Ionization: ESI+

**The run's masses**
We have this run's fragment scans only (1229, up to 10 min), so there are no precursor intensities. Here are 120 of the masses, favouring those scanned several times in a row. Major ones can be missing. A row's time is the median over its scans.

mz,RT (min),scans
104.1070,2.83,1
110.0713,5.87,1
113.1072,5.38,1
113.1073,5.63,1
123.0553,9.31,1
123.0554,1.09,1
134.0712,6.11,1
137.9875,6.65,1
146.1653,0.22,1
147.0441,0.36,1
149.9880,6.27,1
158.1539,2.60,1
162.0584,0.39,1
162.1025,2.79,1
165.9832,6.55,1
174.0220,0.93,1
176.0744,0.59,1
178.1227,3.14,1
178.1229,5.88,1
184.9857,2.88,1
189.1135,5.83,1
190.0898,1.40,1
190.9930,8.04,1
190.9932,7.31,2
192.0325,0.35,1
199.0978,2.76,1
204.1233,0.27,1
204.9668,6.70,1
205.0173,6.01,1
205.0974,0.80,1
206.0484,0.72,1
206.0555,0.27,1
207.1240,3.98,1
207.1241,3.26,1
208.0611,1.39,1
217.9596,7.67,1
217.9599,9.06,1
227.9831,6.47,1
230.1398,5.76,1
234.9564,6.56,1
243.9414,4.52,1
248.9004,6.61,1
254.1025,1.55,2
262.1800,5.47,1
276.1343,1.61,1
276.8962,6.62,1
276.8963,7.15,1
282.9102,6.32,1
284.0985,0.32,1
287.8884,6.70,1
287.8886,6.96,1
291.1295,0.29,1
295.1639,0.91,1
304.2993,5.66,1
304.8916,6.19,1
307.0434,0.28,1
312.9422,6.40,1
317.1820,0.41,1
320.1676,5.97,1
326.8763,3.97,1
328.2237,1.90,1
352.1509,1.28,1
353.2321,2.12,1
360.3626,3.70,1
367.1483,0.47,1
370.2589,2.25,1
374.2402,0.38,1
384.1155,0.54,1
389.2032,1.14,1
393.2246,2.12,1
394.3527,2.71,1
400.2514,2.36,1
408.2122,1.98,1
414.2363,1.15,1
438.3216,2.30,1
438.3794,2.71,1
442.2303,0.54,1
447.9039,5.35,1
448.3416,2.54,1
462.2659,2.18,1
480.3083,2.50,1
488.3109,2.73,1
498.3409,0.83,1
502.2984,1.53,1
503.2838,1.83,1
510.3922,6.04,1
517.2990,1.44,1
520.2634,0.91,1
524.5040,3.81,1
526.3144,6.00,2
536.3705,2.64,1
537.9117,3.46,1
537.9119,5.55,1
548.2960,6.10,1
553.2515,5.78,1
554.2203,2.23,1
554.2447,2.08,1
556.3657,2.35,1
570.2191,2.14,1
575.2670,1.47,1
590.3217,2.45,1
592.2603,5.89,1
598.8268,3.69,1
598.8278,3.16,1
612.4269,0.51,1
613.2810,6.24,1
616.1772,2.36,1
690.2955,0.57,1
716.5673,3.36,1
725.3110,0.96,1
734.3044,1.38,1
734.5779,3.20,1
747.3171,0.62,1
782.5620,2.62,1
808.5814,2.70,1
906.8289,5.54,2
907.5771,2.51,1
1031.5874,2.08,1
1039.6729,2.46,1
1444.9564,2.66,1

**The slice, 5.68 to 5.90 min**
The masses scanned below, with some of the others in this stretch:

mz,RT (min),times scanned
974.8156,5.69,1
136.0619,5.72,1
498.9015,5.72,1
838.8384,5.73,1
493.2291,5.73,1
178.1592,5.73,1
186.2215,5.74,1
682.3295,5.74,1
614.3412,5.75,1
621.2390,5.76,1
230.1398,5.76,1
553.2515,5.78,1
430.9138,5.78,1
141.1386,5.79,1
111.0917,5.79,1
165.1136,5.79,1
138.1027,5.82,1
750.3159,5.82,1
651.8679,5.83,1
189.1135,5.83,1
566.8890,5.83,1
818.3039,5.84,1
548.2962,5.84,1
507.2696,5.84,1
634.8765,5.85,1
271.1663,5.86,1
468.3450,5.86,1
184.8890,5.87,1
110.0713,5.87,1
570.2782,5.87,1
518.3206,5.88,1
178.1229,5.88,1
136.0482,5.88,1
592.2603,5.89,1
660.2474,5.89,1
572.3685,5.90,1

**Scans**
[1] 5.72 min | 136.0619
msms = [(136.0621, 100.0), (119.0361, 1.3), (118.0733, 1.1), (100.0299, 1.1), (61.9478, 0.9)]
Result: The ion is C5H6N5+.

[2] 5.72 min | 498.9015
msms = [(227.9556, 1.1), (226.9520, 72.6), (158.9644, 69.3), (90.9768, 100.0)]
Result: Likely salt cluster ion. Estimated probability 0.96.

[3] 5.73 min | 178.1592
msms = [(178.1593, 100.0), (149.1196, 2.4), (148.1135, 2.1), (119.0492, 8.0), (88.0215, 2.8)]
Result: Likely formula C12H19N ([M+H]+, ion C12H20N+).

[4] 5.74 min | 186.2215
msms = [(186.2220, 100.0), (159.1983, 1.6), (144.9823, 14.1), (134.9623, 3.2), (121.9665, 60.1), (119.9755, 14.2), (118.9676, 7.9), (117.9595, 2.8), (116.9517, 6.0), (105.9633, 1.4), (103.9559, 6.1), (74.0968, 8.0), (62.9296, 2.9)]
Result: Tentative composition C12H28N+.

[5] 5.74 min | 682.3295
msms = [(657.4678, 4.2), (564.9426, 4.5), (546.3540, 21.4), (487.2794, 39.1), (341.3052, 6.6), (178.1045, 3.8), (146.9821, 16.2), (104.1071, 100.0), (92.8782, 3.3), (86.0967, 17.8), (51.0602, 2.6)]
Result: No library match. No confident formula. By mass alone: 104.1071 C5H14NO+, 86.0967 C5H12N+. Possible markers: 104.1071 (choline), 86.0967 (leucine or isoleucine immonium).

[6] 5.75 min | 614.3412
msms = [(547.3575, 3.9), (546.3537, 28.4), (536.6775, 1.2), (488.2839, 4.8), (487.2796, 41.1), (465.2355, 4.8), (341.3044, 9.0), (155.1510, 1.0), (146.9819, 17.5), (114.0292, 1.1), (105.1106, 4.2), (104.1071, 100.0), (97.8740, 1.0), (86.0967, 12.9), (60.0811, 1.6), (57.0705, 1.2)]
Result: Tentative composition C29H54NNaO9P+. Another ion of the same compound would help confirm this. Estimated probability 0.59.
Fragment ions:
- 86.0967 = C5H12N+
- 104.1071 = C5H14NO+
- 146.9819 = C2H5NaO4P+
- 341.3044 = C21H41O3+
- 487.2796 = C23H45NaO7P+ loss of C6H9NO2

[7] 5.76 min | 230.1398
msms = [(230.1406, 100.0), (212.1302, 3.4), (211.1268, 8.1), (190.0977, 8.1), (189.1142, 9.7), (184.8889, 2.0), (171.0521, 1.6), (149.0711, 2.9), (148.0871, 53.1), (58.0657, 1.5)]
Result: Tentative composition C12H16N5+. Estimated probability 0.56.
Candidates for C12H15N5 [M+H]+, with the chance of each:
- 0.18 Cc1cc(Nc2cc(C)nc(C)n2)nc(C)n1
- 0.82 not listed
Fragment ions:
- 148.0871 = C8H10N3+ loss of C4H6N2
- 189.1142 = C10H13N4+ loss of C2H3N
- 230.1406 = C12H16N5+ precursor

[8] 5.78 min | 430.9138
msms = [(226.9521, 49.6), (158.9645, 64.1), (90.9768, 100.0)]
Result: Likely salt cluster ion. Estimated probability 0.84.

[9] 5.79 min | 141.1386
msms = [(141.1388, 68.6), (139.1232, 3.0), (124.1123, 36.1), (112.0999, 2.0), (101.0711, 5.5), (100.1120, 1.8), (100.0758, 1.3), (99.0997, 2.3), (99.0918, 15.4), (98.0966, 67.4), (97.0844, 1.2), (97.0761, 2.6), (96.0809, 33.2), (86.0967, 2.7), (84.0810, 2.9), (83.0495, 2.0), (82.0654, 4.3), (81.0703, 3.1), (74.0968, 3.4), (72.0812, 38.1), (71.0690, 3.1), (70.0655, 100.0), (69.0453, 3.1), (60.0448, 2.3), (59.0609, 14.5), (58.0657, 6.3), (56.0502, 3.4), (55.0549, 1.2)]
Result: Likely formula C8H16N2 ([M+H]+, ion C8H17N2+). Estimated probability 0.72.
Fragment ions:
- 58.0657 = C3H8N+ loss of C5H9N
- 59.0609 = C2H7N2+ loss of C6H10
- 70.0655 = C4H8N+ loss of C4H9N
- 72.0812 = C4H10N+ loss of C4H7N
- 82.0654 = C5H8N+ loss of C3H9N
- 96.0809 = C6H10N+ loss of C2H7N
- 98.0966 = C6H12N+ loss of C2H5N
- 99.0918 = C5H11N2+ loss of C3H6
- 124.1123 = C8H14N+ loss of NH3
- 141.1388 = C8H17N2+ precursor

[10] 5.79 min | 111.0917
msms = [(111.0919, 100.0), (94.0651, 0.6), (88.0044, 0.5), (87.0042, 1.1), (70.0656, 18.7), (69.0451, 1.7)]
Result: The ion is C6H11N2+. Estimated probability 0.99.
Fragment ions:
- 69.0451 = C3H5N2+ loss of C3H6
- 70.0656 = C4H8N+ loss of C2H3N
- 111.0919 = C6H11N2+ precursor

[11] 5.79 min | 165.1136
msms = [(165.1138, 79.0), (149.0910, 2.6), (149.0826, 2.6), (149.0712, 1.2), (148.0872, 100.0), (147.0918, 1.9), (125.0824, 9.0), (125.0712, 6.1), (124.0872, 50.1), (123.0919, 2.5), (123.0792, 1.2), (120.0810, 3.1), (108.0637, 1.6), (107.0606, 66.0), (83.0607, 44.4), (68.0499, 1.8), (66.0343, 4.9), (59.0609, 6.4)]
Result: The ion is C8H13N4+. Estimated probability 1.00.
Fragment ions:
- 59.0609 = C2H7N2+ loss of C6H6N2
- 66.0343 = C4H4N+ loss of C4H9N3
- 83.0607 = C4H7N2+ loss of C4H6N2
- 107.0606 = C6H7N2+ loss of C2H6N2
- 124.0872 = C6H10N3+ loss of C2H3N
- 125.0824 = C5H9N4+ loss of C3H4
- 148.0872 = C8H10N3+ loss of NH3
- 165.1138 = C8H13N4+ precursor

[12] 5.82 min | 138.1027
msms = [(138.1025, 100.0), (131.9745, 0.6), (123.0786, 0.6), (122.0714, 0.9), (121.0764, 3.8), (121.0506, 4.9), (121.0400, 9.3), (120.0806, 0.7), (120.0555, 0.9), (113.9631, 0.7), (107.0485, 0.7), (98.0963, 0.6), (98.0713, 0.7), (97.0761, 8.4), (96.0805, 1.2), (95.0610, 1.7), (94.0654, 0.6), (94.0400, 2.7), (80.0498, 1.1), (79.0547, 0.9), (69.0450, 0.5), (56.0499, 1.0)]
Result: The ion is C7H12N3+. A better scan would help confirm this. Estimated probability 0.98.
Fragment ions:
- 56.0499 = C3H6N+ loss of C4H6N2
- 69.0450 = C3H5N2+ loss of C4H7N
- 79.0547 = C6H7+ loss of CH5N3
- 80.0498 = C5H6N+ loss of C2H6N2
- 94.0400 = C4H4N3+ loss of C3H8
- 94.0654 = C6H8N+ loss of CH4N2
- 95.0610 = C5H7N2+ loss of C2H5N
- 96.0805 = C6H10N+ loss of CH2N2
- 97.0761 = C5H9N2+ loss of C2H3N
- 98.0713 = C4H8N3+ loss of C3H4
- 98.0963 = C6H12N+ loss of CN2
- 121.0764 = C7H9N2+ loss of NH3
- 122.0714 = C6H8N3+ loss of CH4
- 138.1025 = C7H12N3+ precursor

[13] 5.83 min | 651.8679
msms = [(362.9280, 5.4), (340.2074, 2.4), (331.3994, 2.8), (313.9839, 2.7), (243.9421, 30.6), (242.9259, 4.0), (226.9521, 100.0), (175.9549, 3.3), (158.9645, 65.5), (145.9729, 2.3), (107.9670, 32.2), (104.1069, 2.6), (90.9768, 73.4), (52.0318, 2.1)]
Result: Likely inorganic or metal-containing ion. Estimated probability 0.80.

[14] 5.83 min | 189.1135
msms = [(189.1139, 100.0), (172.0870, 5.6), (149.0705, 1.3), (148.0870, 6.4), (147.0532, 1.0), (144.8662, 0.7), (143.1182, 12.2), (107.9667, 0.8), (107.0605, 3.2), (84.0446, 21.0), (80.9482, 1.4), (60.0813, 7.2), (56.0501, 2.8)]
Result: The ion is C10H13N4+. Another ion of the same compound would help confirm this.

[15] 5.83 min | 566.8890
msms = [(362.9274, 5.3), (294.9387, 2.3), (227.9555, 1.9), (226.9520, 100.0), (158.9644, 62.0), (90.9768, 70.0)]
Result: Likely salt cluster ion. Estimated probability 0.80.

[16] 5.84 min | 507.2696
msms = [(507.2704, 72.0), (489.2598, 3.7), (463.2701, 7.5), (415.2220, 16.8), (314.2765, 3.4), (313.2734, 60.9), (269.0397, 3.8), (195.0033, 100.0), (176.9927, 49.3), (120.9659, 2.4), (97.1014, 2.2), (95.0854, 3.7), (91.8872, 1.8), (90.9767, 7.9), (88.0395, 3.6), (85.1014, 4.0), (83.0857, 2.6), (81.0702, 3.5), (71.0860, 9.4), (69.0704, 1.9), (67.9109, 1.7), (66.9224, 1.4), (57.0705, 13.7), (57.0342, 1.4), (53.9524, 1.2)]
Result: Lipid LPG 16:0 (C22H45O9P, [M+Na]+); chains and positions are not fixed. Estimated probability 0.91.
Fragment ions:
- 57.0705 = C4H9+
- 71.0860 = C5H11+
- 176.9927 = C3H7NaO5P+
- 195.0033 = C3H9NaO6P+
- 313.2734 = C19H37O3+ loss of C3H8NaO6P
- 415.2220 = C19H37NaO6P+ loss of C3H8O3
- 507.2704 = C22H45NaO9P+ precursor

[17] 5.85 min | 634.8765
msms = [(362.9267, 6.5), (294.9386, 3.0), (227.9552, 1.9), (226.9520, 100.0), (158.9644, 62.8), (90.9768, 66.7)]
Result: Likely salt cluster ion. Estimated probability 0.80.

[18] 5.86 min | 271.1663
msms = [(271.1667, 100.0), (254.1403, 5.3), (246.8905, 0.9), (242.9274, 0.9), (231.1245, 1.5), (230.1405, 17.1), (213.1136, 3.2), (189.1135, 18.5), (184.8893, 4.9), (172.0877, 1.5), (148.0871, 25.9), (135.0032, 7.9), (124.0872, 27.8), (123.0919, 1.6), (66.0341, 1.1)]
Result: Tentative composition C14H19N6+. Estimated probability 0.58.
Fragment ions:
- 123.0919 = C7H11N2+ loss of C7H8N4
- 124.0872 = C6H10N3+ loss of C8H9N3
- 148.0871 = C8H10N3+ loss of C6H9N3
- 172.0877 = C10H10N3+ loss of C4H9N3
- 189.1135 = C10H13N4+ loss of C4H6N2
- 213.1136 = C12H13N4+ loss of C2H6N2
- 230.1405 = C12H16N5+ loss of C2H3N
- 254.1403 = C14H16N5+ loss of NH3
- 271.1667 = C14H19N6+ precursor

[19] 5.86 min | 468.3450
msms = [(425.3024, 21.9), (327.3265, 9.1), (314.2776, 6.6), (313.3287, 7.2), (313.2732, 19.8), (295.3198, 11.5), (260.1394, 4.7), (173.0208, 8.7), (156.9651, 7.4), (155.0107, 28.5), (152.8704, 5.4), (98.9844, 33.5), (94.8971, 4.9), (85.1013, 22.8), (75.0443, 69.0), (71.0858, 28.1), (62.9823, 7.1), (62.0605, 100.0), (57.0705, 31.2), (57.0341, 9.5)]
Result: Tentatively the lipid LPE O-18:0 (C23H50NO6P, [M+H]+). Estimated probability 0.69.
Fragment ions:
- 57.0341 = C3H5O+
- 57.0705 = C4H9+
- 62.0605 = C2H8NO+
- 71.0858 = C5H11+
- 75.0443 = C3H7O2+
- 85.1013 = C6H13+
- 98.9844 = H4O4P+
- 155.0107 = C3H8O5P+
- 173.0208 = C3H10O6P+
- 313.2732 = C19H37O3+
- 327.3265 = C21H43O2+ loss of C2H8NO4P
- 425.3024 = C21H46O6P+ loss of C2H5N

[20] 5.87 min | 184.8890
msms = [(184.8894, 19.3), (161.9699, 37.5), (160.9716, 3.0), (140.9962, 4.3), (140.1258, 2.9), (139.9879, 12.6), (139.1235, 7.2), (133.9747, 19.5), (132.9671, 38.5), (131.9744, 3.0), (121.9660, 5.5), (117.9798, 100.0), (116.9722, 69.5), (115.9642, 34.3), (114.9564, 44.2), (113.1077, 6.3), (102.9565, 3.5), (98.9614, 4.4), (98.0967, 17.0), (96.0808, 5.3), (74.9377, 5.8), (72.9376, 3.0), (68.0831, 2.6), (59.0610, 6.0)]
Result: Likely inorganic or metal-containing ion. Estimated probability 0.80.

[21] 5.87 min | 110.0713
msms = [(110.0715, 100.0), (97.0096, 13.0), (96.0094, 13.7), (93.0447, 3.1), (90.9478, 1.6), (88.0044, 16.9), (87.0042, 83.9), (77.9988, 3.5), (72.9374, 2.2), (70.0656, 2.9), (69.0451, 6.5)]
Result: The ion is C5H8N3+. A better scan would help confirm this. Much of the strong signal is not assigned to this ion.

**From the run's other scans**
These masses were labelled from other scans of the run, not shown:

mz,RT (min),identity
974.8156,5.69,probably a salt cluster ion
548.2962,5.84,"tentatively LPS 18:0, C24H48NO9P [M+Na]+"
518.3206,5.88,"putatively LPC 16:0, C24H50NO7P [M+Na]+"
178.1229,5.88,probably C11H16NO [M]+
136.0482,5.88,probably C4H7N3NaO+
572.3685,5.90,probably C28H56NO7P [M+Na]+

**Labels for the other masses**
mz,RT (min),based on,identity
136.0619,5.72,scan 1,probably C5H6N5+
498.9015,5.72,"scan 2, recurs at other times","probably a salt cluster ion (perhaps background, or a peak's tail)"
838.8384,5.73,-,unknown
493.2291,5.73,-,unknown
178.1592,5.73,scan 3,probably C12H19N [M+H]+
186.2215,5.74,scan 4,tentatively C12H28N+
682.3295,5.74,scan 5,unknown
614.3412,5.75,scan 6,tentatively C29H54NNaO9P+
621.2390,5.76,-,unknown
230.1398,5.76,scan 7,tentatively C12H16N5+
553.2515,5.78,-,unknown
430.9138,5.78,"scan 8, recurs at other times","probably a salt cluster ion (perhaps background, or a peak's tail)"
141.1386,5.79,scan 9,probably C8H16N2 [M+H]+
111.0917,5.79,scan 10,C6H11N2+
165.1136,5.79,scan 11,C8H13N4+
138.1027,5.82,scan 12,probably C7H12N3+
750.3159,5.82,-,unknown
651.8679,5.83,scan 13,probably an inorganic or metal-containing ion
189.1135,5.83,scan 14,probably C10H13N4+
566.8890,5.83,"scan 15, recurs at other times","probably a salt cluster ion (perhaps background, or a peak's tail)"
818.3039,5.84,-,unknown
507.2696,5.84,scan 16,"LPG 16:0, C22H45O9P [M+Na]+"
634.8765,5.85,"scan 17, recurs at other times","probably a salt cluster ion (perhaps background, or a peak's tail)"
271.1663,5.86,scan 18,tentatively C14H19N6+
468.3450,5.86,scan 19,"tentatively LPE O-18:0, C23H50NO6P [M+H]+"
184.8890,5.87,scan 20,probably an inorganic or metal-containing ion
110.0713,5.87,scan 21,probably C5H8N3+ (the spectrum may be mixed)
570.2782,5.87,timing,probably [M+2Na-H]+ of the molecule that gives 548.2962 (tentatively LPS 18:0)
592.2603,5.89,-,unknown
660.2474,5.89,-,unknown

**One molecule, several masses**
- At 5.84 min, 2 masses probably come from one molecule, tentatively LPS 18:0 (C24H48NO9P): 548.2962 [M+Na]+ and 570.2782 [M+2Na-H]+.